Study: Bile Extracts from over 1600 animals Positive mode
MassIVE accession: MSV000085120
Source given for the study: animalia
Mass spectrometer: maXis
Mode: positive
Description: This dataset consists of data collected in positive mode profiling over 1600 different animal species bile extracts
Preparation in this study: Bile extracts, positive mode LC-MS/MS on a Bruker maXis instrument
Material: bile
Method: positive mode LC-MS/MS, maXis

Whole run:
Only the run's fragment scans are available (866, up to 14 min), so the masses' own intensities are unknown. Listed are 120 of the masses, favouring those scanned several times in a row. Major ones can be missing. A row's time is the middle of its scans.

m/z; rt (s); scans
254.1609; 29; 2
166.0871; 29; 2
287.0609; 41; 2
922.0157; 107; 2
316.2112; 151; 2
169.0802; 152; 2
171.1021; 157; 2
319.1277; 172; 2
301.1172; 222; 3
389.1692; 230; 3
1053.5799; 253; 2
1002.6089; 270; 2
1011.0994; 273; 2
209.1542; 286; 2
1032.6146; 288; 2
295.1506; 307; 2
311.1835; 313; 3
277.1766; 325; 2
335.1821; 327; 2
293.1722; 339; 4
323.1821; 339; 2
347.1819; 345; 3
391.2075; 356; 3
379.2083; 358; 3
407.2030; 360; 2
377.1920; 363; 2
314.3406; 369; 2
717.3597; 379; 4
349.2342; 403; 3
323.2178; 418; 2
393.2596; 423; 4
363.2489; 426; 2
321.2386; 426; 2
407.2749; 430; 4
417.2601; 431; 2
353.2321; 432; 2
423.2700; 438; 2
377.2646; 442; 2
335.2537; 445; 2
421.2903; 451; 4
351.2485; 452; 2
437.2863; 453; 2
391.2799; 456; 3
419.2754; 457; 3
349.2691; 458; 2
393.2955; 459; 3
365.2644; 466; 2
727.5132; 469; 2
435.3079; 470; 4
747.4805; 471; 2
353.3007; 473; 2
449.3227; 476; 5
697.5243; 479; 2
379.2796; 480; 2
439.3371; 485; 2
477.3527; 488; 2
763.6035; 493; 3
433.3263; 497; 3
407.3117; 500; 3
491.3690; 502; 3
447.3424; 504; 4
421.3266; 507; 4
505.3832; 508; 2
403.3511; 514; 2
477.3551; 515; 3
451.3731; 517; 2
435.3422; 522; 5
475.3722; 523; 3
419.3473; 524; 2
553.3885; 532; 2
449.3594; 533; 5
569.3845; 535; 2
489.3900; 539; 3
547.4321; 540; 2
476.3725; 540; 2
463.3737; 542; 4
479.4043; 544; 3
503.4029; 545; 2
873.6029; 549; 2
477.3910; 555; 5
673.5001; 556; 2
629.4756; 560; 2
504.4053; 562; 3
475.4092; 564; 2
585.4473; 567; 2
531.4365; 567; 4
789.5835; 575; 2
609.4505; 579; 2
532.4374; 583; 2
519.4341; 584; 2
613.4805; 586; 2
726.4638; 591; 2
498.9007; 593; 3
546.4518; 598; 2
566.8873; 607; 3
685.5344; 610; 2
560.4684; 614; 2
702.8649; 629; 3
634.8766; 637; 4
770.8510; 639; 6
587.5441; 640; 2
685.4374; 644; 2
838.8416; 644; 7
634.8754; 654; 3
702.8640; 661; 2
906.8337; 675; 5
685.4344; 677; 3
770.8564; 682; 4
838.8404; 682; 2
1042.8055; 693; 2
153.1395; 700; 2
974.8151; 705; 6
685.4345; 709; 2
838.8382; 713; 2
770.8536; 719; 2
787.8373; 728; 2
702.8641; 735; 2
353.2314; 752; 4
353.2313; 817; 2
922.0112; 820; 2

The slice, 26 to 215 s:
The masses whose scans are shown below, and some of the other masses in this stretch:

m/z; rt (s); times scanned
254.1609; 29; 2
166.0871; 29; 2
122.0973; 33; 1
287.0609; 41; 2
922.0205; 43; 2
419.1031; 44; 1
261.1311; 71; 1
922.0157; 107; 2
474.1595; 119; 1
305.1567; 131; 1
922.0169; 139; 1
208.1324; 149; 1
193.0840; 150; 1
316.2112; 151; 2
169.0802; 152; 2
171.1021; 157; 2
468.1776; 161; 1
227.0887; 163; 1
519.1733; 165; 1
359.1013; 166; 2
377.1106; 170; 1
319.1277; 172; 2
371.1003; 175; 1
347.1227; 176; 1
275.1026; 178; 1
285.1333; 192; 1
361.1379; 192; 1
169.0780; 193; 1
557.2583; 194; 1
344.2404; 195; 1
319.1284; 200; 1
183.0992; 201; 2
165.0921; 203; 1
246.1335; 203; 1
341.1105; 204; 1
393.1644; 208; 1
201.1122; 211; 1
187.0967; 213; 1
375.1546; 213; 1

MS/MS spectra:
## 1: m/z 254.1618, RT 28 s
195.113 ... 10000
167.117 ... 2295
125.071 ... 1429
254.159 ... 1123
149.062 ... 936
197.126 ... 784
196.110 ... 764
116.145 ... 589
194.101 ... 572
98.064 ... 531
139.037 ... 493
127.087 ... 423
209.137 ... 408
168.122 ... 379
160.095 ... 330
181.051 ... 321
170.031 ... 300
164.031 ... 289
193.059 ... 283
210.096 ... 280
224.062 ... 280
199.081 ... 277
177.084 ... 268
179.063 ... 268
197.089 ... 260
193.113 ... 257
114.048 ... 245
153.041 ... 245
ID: Tentatively Verpacamide A, NC(N)=NCCCC1NC(=O)C2CCCN2C1=O or a related isomer (C11H19N5O2, [M+H]+). This scan alone may not settle the call.
Peak formulas, by exact mass:
254.159 C11H20N5O2+ (precursor)
195.113 C10H15N2O2+ loss of CH5N3
167.117 C9H15N2O+ loss of C2H5N3O
127.087 C6H11N2O+
125.071 C6H9N2O+

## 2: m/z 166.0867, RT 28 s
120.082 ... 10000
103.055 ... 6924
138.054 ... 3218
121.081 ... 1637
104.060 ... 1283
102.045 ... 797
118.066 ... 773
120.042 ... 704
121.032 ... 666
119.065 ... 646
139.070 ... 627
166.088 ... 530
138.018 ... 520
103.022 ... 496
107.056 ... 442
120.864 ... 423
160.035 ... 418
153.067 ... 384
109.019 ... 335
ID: Ion formula C9H12NO2+; adduct and structure open. This scan alone may not settle the call.

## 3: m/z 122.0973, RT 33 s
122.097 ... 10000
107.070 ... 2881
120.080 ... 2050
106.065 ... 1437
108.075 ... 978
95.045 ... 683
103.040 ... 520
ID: Low-mass fragments fit 106.065 C7H8N+.

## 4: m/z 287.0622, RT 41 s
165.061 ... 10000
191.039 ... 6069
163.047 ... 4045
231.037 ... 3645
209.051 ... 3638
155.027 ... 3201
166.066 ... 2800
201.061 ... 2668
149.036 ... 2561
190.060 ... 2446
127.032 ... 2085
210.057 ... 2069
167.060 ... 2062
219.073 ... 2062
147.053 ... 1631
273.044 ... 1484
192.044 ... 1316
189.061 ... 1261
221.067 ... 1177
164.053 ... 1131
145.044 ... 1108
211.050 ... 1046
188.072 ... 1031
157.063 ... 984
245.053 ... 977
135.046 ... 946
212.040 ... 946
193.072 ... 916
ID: Mass differences fit C3H2O3 to 201.061.

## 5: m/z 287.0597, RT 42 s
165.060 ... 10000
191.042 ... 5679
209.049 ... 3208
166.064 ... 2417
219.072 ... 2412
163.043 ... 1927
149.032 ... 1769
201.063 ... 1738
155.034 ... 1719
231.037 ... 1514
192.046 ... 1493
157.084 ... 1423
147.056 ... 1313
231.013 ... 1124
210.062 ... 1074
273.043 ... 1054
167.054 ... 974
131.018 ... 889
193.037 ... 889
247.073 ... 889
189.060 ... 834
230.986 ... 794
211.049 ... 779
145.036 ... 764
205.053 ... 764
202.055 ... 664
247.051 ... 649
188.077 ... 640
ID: No confident match or formula.

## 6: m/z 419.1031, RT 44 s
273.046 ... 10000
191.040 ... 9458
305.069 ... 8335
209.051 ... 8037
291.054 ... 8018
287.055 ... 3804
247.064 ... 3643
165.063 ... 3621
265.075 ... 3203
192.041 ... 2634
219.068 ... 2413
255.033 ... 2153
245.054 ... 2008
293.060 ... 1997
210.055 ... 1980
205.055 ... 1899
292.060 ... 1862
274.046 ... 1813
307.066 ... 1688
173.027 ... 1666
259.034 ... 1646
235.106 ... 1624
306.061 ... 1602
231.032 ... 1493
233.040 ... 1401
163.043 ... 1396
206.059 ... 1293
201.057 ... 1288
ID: Mass differences fit C6H10O4 to 273.046. Candidate ion formulas, none certain: C14H19N4O11+ 0.12.

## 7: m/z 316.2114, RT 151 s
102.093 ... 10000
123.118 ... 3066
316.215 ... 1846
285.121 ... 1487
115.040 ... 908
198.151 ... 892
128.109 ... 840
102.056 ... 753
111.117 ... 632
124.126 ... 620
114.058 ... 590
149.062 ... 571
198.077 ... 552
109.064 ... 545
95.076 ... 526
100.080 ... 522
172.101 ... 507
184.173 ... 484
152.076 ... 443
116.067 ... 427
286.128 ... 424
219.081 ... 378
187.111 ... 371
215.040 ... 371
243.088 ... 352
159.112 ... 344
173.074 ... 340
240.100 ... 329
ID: Ion formula probably C16H30NO5+. The call may need more than this one scan.
Peak formulas, by exact mass:
123.118 C9H15+
115.040 C5H7O3+
111.117 C8H15+
109.064 C7H9O+
102.093 C5H12NO+
102.056 C4H8NO2+

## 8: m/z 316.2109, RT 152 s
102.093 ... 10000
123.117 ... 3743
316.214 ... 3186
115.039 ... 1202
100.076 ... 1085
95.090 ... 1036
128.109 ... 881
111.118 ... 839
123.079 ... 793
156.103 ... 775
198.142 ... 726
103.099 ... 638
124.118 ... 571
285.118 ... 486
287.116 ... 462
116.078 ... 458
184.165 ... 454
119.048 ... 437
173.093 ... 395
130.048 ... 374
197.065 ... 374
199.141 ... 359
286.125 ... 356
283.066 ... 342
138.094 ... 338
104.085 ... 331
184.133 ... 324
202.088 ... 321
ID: Ion formula probably C16H30NO5+. The call may need more than this one scan.
Peak formulas, by exact mass:
316.214 C16H30NO5+ (precursor)
156.103 C8H14NO2+
123.117 C9H15+
123.079 C8H11O+
119.048 C8H7O+
115.039 C5H7O3+
111.118 C8H15+
102.093 C5H12NO+
100.076 C5H10NO+

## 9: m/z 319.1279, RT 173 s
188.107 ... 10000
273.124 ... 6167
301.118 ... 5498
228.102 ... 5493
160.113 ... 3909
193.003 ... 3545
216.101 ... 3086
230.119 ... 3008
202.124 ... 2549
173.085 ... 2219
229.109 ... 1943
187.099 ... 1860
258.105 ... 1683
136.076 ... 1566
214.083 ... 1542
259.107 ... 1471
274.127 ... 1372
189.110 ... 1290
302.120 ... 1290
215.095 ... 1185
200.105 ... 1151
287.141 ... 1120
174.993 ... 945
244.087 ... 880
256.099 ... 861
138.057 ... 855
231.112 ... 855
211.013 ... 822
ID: Likely calcium adduct ion: CaC13H27O4S+.

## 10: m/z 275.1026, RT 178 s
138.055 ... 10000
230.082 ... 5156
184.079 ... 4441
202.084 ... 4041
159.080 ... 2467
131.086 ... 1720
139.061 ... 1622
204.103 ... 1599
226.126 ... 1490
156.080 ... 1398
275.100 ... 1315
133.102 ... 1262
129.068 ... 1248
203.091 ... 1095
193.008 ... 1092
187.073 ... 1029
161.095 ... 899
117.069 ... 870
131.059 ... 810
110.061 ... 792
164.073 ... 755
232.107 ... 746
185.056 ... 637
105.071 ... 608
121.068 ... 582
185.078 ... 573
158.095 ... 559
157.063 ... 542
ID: Possibly a dimer of the ion at 138.055. Mass differences fit CH3NO to 230.082. Low-mass fragments fit 133.102 C10H13+, 131.086 C10H11+, 110.061 C6H8NO+, 105.071 C8H9+.

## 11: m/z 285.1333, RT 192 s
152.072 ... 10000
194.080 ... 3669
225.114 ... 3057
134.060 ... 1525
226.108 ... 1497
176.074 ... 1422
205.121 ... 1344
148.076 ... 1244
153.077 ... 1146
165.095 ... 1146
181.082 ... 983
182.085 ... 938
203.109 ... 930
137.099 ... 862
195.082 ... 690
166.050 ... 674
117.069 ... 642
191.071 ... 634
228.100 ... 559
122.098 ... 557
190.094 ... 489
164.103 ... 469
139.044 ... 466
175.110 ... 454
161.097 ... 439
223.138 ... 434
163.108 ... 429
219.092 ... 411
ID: Mass differences fit C2H4O2 to 225.114. Low-mass fragments fit 122.098 C8H12N+.

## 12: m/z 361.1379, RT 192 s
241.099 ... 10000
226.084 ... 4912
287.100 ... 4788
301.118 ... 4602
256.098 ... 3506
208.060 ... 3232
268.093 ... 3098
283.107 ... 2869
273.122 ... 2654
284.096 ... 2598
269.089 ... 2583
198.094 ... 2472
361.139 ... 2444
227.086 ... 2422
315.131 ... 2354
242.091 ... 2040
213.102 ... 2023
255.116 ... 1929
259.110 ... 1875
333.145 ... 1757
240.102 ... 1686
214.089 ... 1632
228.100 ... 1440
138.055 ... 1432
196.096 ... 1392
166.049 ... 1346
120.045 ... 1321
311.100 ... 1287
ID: Likely formula C18H20N2O6 ([M+H]+, ion C18H21N2O6+).
Peak formulas, by exact mass:
361.139 C18H21N2O6+ (precursor)
333.145 C17H21N2O5+ loss of CO
315.131 C17H19N2O4+ loss of CH2O2
311.100 C17H15N2O4+
301.118 C16H17N2O4+ loss of C2H4O2
287.100 C15H15N2O4+ loss of C3H6O2
283.107 C16H15N2O3+ loss of C2H6O3
273.122 C15H17N2O3+ loss of C3H4O3
259.110 C14H15N2O3+
256.098 C15H14NO3+
240.102 C15H14NO2+
228.100 C14H14NO2+
226.084 C14H12NO2+
213.102 C13H13N2O+
208.060 C10H10NO4+
196.096 C10H14NO3+
166.049 C8H8NO3+
138.055 C7H8NO2+
120.045 C7H6NO+

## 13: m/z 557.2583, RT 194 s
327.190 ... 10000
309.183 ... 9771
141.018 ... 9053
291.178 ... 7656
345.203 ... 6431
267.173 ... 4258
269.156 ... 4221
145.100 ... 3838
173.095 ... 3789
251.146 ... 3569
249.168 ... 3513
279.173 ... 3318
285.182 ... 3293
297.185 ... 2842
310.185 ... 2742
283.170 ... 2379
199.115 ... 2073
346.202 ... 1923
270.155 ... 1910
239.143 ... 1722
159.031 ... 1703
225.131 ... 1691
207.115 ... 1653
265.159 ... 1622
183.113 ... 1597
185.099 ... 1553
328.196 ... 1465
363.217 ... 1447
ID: Ion formula probably C27H41O12+.
Peak formulas, by exact mass:
363.217 C21H31O5+
345.203 C21H29O4+
297.185 C20H25O2+
291.178 C14H27O6+
283.170 C19H23O2+
279.173 C20H23O+
267.173 C19H23O+
265.159 C19H21O+
249.168 C12H25O5+
239.143 C17H19O+
225.131 C9H21O6+
207.115 C16H15+
173.095 C12H13O+
145.100 C11H13+
141.018 C6H5O4+

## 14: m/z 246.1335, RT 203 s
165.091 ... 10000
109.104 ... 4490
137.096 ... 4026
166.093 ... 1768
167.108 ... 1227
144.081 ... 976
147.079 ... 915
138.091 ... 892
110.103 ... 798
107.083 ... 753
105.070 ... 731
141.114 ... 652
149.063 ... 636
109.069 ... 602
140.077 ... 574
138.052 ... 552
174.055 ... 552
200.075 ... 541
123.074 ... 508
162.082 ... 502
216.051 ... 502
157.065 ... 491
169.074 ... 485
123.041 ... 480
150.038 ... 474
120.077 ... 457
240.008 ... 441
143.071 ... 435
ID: Ion formula probably C11H20NO5+.
Peak formulas, by exact mass:
165.091 C10H13O2+
157.065 C11H9O+
147.079 C10H11O+
144.081 C10H10N+
143.071 C7H11O3+
138.091 C8H12NO+
137.096 C9H13O+
105.070 C8H9+

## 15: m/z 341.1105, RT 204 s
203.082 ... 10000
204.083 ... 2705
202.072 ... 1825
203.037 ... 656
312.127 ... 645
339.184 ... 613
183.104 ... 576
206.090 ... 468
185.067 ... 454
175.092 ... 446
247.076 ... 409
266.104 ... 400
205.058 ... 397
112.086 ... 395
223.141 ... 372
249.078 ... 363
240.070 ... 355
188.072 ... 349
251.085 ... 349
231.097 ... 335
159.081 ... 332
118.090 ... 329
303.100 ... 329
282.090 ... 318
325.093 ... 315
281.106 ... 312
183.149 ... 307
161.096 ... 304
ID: Likely formula C16H18N2O5 ([M+Na]+, ion C16H18N2NaO5+). Another ion of the same compound would help confirm this.
Peak formulas, by exact mass:
266.104 C13H16NO5+ loss of C3H2NNa
202.072 C8H12NO5+
185.067 C9H10N2NaO+

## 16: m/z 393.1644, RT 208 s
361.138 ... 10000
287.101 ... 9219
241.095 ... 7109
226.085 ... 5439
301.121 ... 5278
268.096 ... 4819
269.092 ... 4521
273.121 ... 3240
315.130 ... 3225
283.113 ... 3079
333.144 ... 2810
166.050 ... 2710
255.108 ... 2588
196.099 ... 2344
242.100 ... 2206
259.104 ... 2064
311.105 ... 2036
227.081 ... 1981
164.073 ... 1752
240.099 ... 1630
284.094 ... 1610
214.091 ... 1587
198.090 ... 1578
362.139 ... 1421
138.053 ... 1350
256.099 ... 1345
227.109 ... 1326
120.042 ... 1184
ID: Mass differences fit CH4O to 361.138, C2H4O2 to 333.144.

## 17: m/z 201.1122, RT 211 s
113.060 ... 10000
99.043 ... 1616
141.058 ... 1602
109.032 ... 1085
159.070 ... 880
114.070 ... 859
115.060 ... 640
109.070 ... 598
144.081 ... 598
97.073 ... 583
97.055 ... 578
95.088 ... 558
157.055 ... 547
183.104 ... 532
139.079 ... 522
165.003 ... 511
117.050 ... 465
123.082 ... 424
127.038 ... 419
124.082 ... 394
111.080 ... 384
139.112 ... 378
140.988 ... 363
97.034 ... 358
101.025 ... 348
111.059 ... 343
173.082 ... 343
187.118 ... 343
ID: Ion formula probably C10H17O4+.
Peak formulas, by exact mass:
127.038 C6H7O3+ loss of C4H10O
113.060 C6H9O2+ loss of C4H8O2
99.043 C5H7O2+

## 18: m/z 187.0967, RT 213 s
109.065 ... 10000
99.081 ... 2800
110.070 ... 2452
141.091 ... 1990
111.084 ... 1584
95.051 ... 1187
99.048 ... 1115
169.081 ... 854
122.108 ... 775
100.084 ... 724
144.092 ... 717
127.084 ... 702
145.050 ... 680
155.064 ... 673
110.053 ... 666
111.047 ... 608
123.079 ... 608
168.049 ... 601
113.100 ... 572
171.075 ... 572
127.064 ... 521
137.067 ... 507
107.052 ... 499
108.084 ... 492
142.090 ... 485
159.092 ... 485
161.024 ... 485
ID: Likely formula C9H14O4 ([M+H]+, ion C9H15O4+).
Peak formulas, by exact mass:
145.050 C6H9O4+ loss of C3H6
141.091 C8H13O2+ loss of CH2O2
123.079 C8H11O+ loss of CH2O2 + H2O
109.065 C7H9O+ loss of C2H6O3
99.081 C6H11O+ loss of C3H4O3

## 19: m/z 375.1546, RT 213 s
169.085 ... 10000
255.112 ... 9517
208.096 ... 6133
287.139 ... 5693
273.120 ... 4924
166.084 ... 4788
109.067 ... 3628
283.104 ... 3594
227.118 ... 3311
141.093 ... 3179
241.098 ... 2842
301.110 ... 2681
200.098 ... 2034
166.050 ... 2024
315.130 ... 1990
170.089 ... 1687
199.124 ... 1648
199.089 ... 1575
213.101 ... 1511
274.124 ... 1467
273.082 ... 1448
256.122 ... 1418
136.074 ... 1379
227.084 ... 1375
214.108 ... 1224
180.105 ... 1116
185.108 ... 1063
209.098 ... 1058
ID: Likely formula C19H22N2O6 ([M+H]+, ion C19H23N2O6+). This scan alone may not settle the call.
Peak formulas, by exact mass:
287.139 C16H19N2O3+ loss of C3H4O3
255.112 C15H15N2O2+
241.098 C14H13N2O2+
227.118 C14H15N2O+
227.084 C18H11+
214.108 C10H16NO4+
213.101 C13H13N2O+
208.096 C11H14NO3+
199.124 C13H15N2+
185.108 C12H13N2+
169.085 C9H13O3+
166.050 C8H8NO3+

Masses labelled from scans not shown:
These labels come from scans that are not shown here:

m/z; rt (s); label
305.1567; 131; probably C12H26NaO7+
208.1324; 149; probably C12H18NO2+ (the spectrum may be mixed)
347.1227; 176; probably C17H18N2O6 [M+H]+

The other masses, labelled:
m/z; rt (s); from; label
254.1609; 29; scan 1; tentatively Verpacamide A or an isomer, C11H19N5O2 [M+H]+
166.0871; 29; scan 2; probably C9H12NO2+
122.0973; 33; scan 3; unknown
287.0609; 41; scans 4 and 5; unknown
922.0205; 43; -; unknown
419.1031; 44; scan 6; unknown
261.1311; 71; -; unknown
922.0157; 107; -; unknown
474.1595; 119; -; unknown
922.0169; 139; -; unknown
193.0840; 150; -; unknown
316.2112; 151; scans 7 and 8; tentatively C16H30NO5+
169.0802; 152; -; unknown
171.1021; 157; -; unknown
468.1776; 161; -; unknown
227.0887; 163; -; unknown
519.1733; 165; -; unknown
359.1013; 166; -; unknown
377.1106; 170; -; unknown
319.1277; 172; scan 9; probably a calcium adduct ion
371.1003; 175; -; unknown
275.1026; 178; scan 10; unknown
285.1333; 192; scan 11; unknown
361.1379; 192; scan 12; probably C18H20N2O6 [M+H]+
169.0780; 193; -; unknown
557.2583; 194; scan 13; tentatively C27H41O12+
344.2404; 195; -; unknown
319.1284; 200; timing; probably [M+H]+ of the molecule that gives 341.1105 (C16H18N2O5)
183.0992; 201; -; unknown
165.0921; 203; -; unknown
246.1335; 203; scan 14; tentatively C11H20NO5+
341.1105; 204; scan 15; probably C16H18N2O5 [M+Na]+
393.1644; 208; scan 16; unknown
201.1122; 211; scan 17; tentatively C10H17O4+
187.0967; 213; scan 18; probably C9H14O4 [M+H]+
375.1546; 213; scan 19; probably C19H22N2O6 [M+H]+

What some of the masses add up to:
- At 204 s, 2 masses probably come from one molecule, C16H18N2O5: 341.1105 [M+Na]+ and 319.1284 [M+H]+.